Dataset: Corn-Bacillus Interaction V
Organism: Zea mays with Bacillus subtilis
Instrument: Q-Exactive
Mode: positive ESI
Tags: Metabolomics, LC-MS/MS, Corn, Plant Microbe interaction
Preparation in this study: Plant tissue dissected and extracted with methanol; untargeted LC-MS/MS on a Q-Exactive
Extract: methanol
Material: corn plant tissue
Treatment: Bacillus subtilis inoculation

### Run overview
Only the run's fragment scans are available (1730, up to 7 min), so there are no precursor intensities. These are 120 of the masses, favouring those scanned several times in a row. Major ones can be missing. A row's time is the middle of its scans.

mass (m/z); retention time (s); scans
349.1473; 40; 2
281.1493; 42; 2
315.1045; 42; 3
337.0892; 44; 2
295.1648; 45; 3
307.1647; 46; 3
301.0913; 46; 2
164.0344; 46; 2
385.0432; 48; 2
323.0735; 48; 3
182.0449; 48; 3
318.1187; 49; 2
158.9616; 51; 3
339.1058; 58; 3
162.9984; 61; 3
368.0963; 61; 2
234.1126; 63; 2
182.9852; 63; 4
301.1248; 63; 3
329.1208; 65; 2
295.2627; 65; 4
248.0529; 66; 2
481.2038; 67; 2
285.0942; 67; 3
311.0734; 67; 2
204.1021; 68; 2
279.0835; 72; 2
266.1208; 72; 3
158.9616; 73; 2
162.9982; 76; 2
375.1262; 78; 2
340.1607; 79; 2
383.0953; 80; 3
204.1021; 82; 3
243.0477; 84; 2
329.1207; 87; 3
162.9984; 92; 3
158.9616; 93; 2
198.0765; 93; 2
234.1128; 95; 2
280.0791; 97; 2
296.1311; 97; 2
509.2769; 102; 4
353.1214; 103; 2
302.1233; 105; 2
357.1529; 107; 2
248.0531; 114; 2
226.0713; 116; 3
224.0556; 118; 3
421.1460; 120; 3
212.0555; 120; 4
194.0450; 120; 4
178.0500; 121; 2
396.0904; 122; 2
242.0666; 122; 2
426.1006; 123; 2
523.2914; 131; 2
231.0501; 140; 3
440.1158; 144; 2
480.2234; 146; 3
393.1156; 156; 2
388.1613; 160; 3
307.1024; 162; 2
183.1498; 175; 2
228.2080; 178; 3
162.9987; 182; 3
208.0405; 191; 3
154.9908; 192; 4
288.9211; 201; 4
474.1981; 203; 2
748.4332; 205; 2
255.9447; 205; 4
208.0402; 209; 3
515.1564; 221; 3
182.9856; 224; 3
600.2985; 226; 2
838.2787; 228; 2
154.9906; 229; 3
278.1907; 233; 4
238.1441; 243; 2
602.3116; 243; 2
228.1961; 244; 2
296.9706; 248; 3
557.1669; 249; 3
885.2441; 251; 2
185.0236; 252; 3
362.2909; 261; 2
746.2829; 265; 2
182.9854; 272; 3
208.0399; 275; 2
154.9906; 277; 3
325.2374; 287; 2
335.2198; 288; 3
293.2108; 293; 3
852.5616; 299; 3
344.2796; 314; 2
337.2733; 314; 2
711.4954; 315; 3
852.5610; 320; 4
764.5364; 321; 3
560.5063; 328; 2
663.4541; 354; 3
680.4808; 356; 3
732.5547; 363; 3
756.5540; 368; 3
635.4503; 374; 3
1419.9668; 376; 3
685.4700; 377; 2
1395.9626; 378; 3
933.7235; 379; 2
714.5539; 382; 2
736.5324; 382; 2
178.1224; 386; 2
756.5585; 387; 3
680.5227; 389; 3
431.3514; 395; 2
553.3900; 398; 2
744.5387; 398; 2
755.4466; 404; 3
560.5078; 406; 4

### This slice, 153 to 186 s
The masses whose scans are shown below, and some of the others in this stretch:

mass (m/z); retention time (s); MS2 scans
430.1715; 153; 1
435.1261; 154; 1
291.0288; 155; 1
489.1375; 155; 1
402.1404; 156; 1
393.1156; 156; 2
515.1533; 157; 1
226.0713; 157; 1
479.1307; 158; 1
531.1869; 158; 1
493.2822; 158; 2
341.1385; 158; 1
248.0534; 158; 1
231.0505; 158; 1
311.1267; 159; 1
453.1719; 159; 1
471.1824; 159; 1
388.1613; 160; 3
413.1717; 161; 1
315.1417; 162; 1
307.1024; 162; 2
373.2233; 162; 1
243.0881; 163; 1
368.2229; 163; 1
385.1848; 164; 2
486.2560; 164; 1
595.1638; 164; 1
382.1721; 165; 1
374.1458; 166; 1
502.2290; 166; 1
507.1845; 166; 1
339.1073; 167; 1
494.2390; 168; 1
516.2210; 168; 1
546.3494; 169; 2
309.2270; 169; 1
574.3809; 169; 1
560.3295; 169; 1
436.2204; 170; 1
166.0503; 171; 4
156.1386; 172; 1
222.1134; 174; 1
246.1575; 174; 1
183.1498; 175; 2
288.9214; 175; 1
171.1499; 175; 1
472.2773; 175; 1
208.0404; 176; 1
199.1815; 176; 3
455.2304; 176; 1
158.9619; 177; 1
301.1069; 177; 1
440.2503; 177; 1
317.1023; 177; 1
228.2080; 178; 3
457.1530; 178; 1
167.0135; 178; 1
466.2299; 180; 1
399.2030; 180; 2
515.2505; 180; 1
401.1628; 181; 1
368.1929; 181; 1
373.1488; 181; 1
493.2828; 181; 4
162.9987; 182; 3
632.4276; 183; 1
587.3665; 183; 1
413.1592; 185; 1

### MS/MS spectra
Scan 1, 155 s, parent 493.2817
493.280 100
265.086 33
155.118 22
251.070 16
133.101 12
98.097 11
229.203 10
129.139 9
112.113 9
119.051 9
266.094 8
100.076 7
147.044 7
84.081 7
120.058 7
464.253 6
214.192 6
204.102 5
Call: [M+H]+ of C28H36N4O4; a weak lead is O=C1C2c3cc(ccc3OC2c2ccc(O)cc2)C2CC(O)=NCCCN1CCCCNCCCN2 or something close to it. Confidence 0.51.
Candidates for C28H36N4O4 [M+H]+, with the chance of each:
  35% O=C1C2c3cc(ccc3OC2c2ccc(O)cc2)C2CC(O)=NCCCN1CCCCNCCCN2
  12% O=C1CC2NCCCNCCCCN(CCCN1)C(=O)C=Cc1ccc(O)c(c1)Oc1ccc2cc1
  11% O=C1CC2NCCCNCCCCN(CCCN1)C(=O)C1c3c(cccc32)OC1c1ccc(O)cc1
  6% O=C1CC2NCCCCNCCCN(CCCN1)C(=O)C1c3cc2ccc3OC1c1ccc(O)cc1
  36% something else
Peaks:
  84.081 C5H10N+
  98.097 C6H12N+
  100.076 C5H10NO+
  120.058 C8H8O+•
  129.139 C7H17N2+
  133.101 C10H13+
  147.044 C9H7O2+
  155.118 C8H15N2O+
  204.102 C12H14NO2+
  214.192 C11H24N3O+
  229.203 C11H25N4O+
  251.070 C16H11O3+
  265.086 C17H13O3+
  464.253 C27H34N3O4+ (loss of CH3N)
  493.280 C28H37N4O4+ precursor

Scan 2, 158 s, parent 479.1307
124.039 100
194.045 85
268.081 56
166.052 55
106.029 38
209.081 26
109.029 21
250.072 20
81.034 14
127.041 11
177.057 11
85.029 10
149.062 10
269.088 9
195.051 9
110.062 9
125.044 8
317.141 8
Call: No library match. No formula scored well. Fragments with one fitting formula: 124.039 C6H6NO2+, 109.029 C6H5O2+, 81.034 C5H5O+.

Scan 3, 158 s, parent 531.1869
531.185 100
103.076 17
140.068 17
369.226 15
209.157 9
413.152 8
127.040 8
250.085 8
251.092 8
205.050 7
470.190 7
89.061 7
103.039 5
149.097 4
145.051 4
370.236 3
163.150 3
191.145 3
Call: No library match. No formula scored well. Fragments with one fitting formula: 145.051 C7H5N4+, 103.076 C5H11O2+, 103.039 C4H7O3+, 89.061 C4H9O2+. Commonly read as 89.061 (polyethylene glycol unit), though other structures fit.

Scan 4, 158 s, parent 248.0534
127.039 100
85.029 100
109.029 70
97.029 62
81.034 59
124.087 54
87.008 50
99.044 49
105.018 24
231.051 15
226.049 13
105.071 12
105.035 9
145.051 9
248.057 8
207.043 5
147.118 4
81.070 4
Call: Likely formula C10H11NO5 ([M+Na]+, ion C10H11NNaO5+). Another ion of the same compound would help confirm this. Confidence 0.91.
Peaks:
  81.034 C5H5O+
  85.029 C4H5O2+
  87.008 C3H3O3+
  97.029 C5H5O2+
  99.044 C5H7O2+
  105.018 C3H5O4+
  109.029 C6H5O2+
  127.039 C6H7O3+
  231.051 C10H10NNaO4+•

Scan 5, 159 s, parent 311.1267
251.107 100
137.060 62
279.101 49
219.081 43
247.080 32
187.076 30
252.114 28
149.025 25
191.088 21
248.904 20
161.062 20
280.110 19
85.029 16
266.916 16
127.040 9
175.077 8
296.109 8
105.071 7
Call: Tentative composition C19H19O4+. This scan alone may not settle the call. Confidence 0.75.
Peaks:
  85.029 C4H5O2+
  105.071 C8H9+
  137.060 C8H9O2+
  187.076 C12H11O2+
  219.081 C16H11O+ (loss of C3H8O3)
  251.107 C17H15O2+ (loss of C2H4O2)
  252.114 C17H16O2+•
  279.101 C18H15O3+ (loss of CH4O)
  280.110 C18H16O3+•

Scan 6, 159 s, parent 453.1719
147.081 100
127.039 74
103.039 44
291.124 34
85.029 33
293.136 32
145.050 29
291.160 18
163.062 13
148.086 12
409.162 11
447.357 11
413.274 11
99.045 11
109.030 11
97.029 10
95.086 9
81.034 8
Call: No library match. No formula scored well. Fragments with one fitting formula: 127.039 C6H7O3+, 103.039 C4H7O3+, 99.045 C5H7O2+, 97.029 C5H5O2+, 95.086 C7H11+, 85.029 C4H5O2+, 81.034 C5H5O+.

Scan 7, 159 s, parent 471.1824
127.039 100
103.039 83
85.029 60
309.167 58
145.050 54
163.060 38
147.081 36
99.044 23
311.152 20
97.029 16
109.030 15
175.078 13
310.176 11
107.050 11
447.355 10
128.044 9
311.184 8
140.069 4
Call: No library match. No formula scored well. Fragments with one fitting formula: 127.039 C6H7O3+, 103.039 C4H7O3+, 99.044 C5H7O2+, 97.029 C5H5O2+, 85.029 C4H5O2+.

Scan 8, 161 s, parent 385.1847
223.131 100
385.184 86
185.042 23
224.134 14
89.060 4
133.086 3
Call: Likely formula C17H30O8 ([M+Na]+, ion C17H30NaO8+). Confidence 0.98.
Peaks:
  89.060 C4H9O2+
  185.042 C6H10NaO5+
  223.131 C11H20NaO3+
  385.184 C17H30NaO8+ precursor

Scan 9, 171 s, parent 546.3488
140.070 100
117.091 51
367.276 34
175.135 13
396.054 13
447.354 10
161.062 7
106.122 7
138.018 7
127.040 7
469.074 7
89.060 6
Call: Ion formula C24H52NO12+; adduct and structure open. This scan alone may not settle the call. Confidence 0.94.
Peaks:
  89.060 C4H9O2+
  117.091 C6H13O2+
  175.135 C12H17N+•

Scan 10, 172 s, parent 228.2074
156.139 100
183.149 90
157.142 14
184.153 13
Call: Tentative composition C12H26N3O+. This scan alone may not settle the call. Confidence 0.84.
Peaks:
  156.139 C9H18NO+ (loss of C3H8N2)
  183.149 C10H19N2O+ (loss of C2H7N)

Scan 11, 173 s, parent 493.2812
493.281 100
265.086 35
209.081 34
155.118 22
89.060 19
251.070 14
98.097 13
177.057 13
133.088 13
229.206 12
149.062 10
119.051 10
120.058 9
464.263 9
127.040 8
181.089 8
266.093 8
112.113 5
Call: [M+H]+ of C28H36N4O4; a weak lead is O=C1C2c3cc(ccc3OC2c2ccc(O)cc2)C2CC(O)=NCCCN1CCCCNCCCN2 or something close to it. Confidence 0.51. Likely class: 2-arylbenzofuran flavonoids. This scan alone may not settle the call.
Candidates for C28H36N4O4 [M+H]+, with the chance of each:
  30% O=C1C2c3cc(ccc3OC2c2ccc(O)cc2)C2CC(O)=NCCCN1CCCCNCCCN2
  7% O=C1CC2NCCCCNCCCN(CCCN1)C(=O)C1c3cc2ccc3OC1c1ccc(O)cc1
  6% O=C1CC2NCCCNCCCCN(CCCN1)C(=O)C=Cc1ccc(O)c(c1)Oc1ccc2cc1
  5% O=C1CC2NCCCNCCCCN(CCCN1)C(=O)C1c3c(cccc32)OC1c1ccc(O)cc1
  52% something else
Peaks:
  98.097 C6H12N+
  112.113 C7H14N+
  155.118 C8H15N2O+
  177.057 C13H7N+•
  181.089 C13H11N+•
  209.081 C11H13O4+
  251.070 C16H11O3+
  265.086 C17H13O3+
  266.093 C15H12N3O2+
  493.281 C28H37N4O4+ precursor

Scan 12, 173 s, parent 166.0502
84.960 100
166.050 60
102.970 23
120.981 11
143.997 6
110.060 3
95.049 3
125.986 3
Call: Likely calcium adduct ion: CaC2H12N3O3+. Confidence 0.59.

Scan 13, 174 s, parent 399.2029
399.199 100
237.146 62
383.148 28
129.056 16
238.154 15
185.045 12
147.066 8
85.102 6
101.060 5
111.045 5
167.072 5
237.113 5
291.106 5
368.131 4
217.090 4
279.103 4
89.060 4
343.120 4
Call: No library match. No formula scored well. Fragments with one fitting formula: 101.060 C5H9O2+, 89.060 C4H9O2+, 85.102 C6H13+.

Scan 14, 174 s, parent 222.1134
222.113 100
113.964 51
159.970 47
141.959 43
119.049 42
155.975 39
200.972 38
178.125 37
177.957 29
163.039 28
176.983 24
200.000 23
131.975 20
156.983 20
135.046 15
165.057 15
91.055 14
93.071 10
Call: Ion formula C12H16NO3+; adduct and structure open. This scan alone may not settle the call. Much of the strong signal is not assigned to this ion.

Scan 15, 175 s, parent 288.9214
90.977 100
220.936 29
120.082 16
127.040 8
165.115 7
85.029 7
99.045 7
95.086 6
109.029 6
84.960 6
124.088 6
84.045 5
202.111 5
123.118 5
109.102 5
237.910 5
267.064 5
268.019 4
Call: Likely inorganic or metal-containing ion. Confidence 0.80.

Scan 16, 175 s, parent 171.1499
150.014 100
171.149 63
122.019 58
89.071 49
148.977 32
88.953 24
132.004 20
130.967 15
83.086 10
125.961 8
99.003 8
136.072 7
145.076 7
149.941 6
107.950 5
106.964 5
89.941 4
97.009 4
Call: Tentative composition C9H19N2O+. This spectrum alone may not be enough to confirm it. Much of the strong signal is not assigned to this ion.

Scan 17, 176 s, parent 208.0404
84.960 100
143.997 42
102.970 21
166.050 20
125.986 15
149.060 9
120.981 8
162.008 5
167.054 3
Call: Likely calcium adduct ion: CaC7H10N3O2+. This scan alone may not settle the call. Confidence 0.51.

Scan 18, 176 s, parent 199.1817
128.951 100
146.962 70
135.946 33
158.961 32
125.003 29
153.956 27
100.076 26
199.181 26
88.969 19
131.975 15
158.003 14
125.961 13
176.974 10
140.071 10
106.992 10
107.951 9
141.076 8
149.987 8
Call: Tentative composition C11H23N2O+. This spectrum alone may not be enough to confirm it. Much of the strong signal is not assigned to this ion.

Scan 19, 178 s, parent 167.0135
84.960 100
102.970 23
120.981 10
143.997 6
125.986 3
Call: Likely inorganic or metal-containing ion. Confidence 0.80.

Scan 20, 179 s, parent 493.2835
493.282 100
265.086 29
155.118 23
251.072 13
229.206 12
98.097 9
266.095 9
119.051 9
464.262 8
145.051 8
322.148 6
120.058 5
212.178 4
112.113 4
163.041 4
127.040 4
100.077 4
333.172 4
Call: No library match. No formula scored well. Fragments with one fitting formula: 155.118 C8H15N2O+, 145.051 C7H5N4+, 100.077 C5H10NO+.

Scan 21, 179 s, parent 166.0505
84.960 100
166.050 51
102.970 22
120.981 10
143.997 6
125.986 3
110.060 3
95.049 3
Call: Likely calcium adduct ion: CaC2H12N3O3+. Confidence 0.59.

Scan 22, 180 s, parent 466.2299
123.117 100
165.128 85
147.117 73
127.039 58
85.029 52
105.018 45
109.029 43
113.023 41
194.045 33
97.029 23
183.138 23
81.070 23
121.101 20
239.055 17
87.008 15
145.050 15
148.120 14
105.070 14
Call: Ion formula C20H36NO11+; adduct and structure open. Confidence 1.00.
Peaks:
  81.070 C6H9+
  85.029 C4H5O2+
  87.008 C3H3O3+
  97.029 C5H5O2+
  105.018 C3H5O4+
  105.070 C8H9+
  109.029 C6H5O2+
  113.023 C5H5O3+
  121.101 C9H13+
  123.117 C9H15+
  127.039 C6H7O3+
  145.050 C6H9O4+
  147.117 C11H15+
  165.128 C11H17O+
  183.138 C11H19O2+
  194.045 C9H8NO4+
  239.055 C11H11O6+

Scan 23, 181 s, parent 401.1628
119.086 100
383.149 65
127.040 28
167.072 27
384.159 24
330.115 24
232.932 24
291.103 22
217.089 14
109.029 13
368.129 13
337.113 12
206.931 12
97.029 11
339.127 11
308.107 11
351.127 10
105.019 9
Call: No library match. No formula scored well. Fragments with one fitting formula: 119.086 C9H11+, 105.019 C3H5O4+, 97.029 C5H5O2+.

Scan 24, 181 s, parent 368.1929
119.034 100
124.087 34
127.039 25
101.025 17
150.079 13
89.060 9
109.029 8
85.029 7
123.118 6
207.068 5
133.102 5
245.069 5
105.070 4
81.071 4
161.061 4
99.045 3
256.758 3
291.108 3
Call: Likely formula C15H26O9 ([M+NH4]+, ion C15H30NO9+). Confidence 0.91.
Peaks:
  81.071 C6H9+
  85.029 C4H5O2+
  89.060 C4H9O2+
  105.070 C8H9+
  109.029 C6H5O2+
  119.034 C4H7O4+
  123.118 C9H15+
  127.039 C6H7O3+

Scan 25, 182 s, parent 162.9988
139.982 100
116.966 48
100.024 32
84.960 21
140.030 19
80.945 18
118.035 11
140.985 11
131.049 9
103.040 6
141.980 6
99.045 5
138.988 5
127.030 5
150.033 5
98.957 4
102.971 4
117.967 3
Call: Likely inorganic or metal-containing ion. Confidence 0.80.

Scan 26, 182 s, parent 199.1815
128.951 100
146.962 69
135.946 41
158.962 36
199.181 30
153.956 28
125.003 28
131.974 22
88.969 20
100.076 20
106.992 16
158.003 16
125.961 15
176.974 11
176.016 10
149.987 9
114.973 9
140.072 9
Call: Tentative composition C11H23N2O+. This spectrum alone may not be enough to confirm it. Much of the strong signal is not assigned to this ion.

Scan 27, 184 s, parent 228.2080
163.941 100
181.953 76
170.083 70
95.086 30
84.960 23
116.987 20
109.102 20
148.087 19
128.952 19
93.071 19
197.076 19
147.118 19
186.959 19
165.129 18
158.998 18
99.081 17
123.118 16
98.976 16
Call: Tentative composition C12H26N3O+. This scan alone may not settle the call.

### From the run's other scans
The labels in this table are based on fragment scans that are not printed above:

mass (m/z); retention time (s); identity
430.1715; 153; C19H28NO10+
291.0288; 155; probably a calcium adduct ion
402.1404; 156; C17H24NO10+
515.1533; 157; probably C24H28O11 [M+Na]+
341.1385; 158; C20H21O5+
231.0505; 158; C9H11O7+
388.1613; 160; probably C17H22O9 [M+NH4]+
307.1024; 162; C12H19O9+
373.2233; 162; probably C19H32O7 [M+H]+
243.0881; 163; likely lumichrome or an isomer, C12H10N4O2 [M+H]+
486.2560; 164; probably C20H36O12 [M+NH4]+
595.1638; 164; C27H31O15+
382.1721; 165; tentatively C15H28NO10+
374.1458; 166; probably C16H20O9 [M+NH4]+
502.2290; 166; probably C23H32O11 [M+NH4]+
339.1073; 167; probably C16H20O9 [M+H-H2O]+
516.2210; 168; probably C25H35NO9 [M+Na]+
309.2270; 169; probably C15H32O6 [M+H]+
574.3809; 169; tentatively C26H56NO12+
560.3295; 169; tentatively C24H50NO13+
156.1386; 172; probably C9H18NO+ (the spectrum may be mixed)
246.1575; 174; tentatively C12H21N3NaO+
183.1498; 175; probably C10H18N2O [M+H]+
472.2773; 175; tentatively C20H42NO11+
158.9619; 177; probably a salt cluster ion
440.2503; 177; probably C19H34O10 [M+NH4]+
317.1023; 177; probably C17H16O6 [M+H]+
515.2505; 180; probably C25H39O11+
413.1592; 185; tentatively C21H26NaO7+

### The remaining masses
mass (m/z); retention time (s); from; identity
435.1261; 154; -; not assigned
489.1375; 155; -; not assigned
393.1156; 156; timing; probably [M+Na]+ of the molecule that gives 388.1613 (C17H22O9)
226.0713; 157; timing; probably [M+H]+ of the molecule that gives 248.0534 (C10H11NO5)
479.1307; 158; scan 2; not assigned
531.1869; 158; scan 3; not assigned
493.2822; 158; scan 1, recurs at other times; tentatively O=C1C2c3cc(ccc3OC2c2ccc(O)cc2)C2CC(O)=NCCCN1CCCCNCCCN2 or an isomer, C28H36N4O4 [M+H]+ (perhaps background, or a peak's tail)
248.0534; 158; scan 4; probably C10H11NO5 [M+Na]+
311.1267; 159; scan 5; tentatively C19H19O4+
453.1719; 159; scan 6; not assigned
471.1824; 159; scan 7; not assigned
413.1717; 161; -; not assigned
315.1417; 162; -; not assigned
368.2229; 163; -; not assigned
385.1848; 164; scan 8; probably C17H30O8 [M+Na]+
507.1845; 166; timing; probably [M+K]+ of the molecule that gives 486.2560 (C20H36O12)
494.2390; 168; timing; probably [M+H]+ of the molecule that gives 516.2210 (C25H35NO9)
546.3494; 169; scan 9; probably C24H52NO12+
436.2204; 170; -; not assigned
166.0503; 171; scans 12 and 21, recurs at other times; probably a calcium adduct ion (perhaps background, or a peak's tail)
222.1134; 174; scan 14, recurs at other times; probably C12H16NO3+ (the spectrum may be mixed) (perhaps background, or a peak's tail)
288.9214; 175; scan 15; probably an inorganic or metal-containing ion
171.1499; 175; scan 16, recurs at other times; tentatively C9H19N2O+ (the spectrum may be mixed) (perhaps background, or a peak's tail)
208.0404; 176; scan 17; probably a calcium adduct ion
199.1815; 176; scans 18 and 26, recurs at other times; tentatively C11H23N2O+ (the spectrum may be mixed) (perhaps background, or a peak's tail)
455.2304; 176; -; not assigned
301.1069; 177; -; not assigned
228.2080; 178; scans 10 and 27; tentatively C12H26N3O+
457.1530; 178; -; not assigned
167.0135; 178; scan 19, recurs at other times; probably an inorganic or metal-containing ion (perhaps background, or a peak's tail)
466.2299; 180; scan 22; C20H36NO11+
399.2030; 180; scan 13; not assigned
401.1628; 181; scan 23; not assigned
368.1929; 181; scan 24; probably C15H26O9 [M+NH4]+
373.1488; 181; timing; probably [M+Na]+ of the molecule that gives 368.1929 (C15H26O9)
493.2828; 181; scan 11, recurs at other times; tentatively O=C1C2c3cc(ccc3OC2c2ccc(O)cc2)C2CC(O)=NCCCN1CCCCNCCCN2 or an isomer, C28H36N4O4 [M+H]+ (perhaps background, or a peak's tail)
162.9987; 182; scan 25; probably an inorganic or metal-containing ion
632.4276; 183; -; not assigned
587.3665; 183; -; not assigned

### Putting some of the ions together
- At 158 s, 2 masses probably come from one molecule, C10H11NO5: 248.0534 [M+Na]+ and 226.0713 [M+H]+.
- At 160 s, 2 masses probably come from one molecule, C17H22O9: 388.1613 [M+NH4]+ and 393.1156 [M+Na]+.
- At 164 s, 2 masses probably come from one molecule, C20H36O12: 486.2560 [M+NH4]+ and 507.1845 [M+K]+.
- At 168 s, 2 masses probably come from one molecule, C25H35NO9: 516.2210 [M+Na]+ and 494.2390 [M+H]+.
- At 181 s, 2 masses probably come from one molecule, C15H26O9: 368.1929 [M+NH4]+ and 373.1488 [M+Na]+.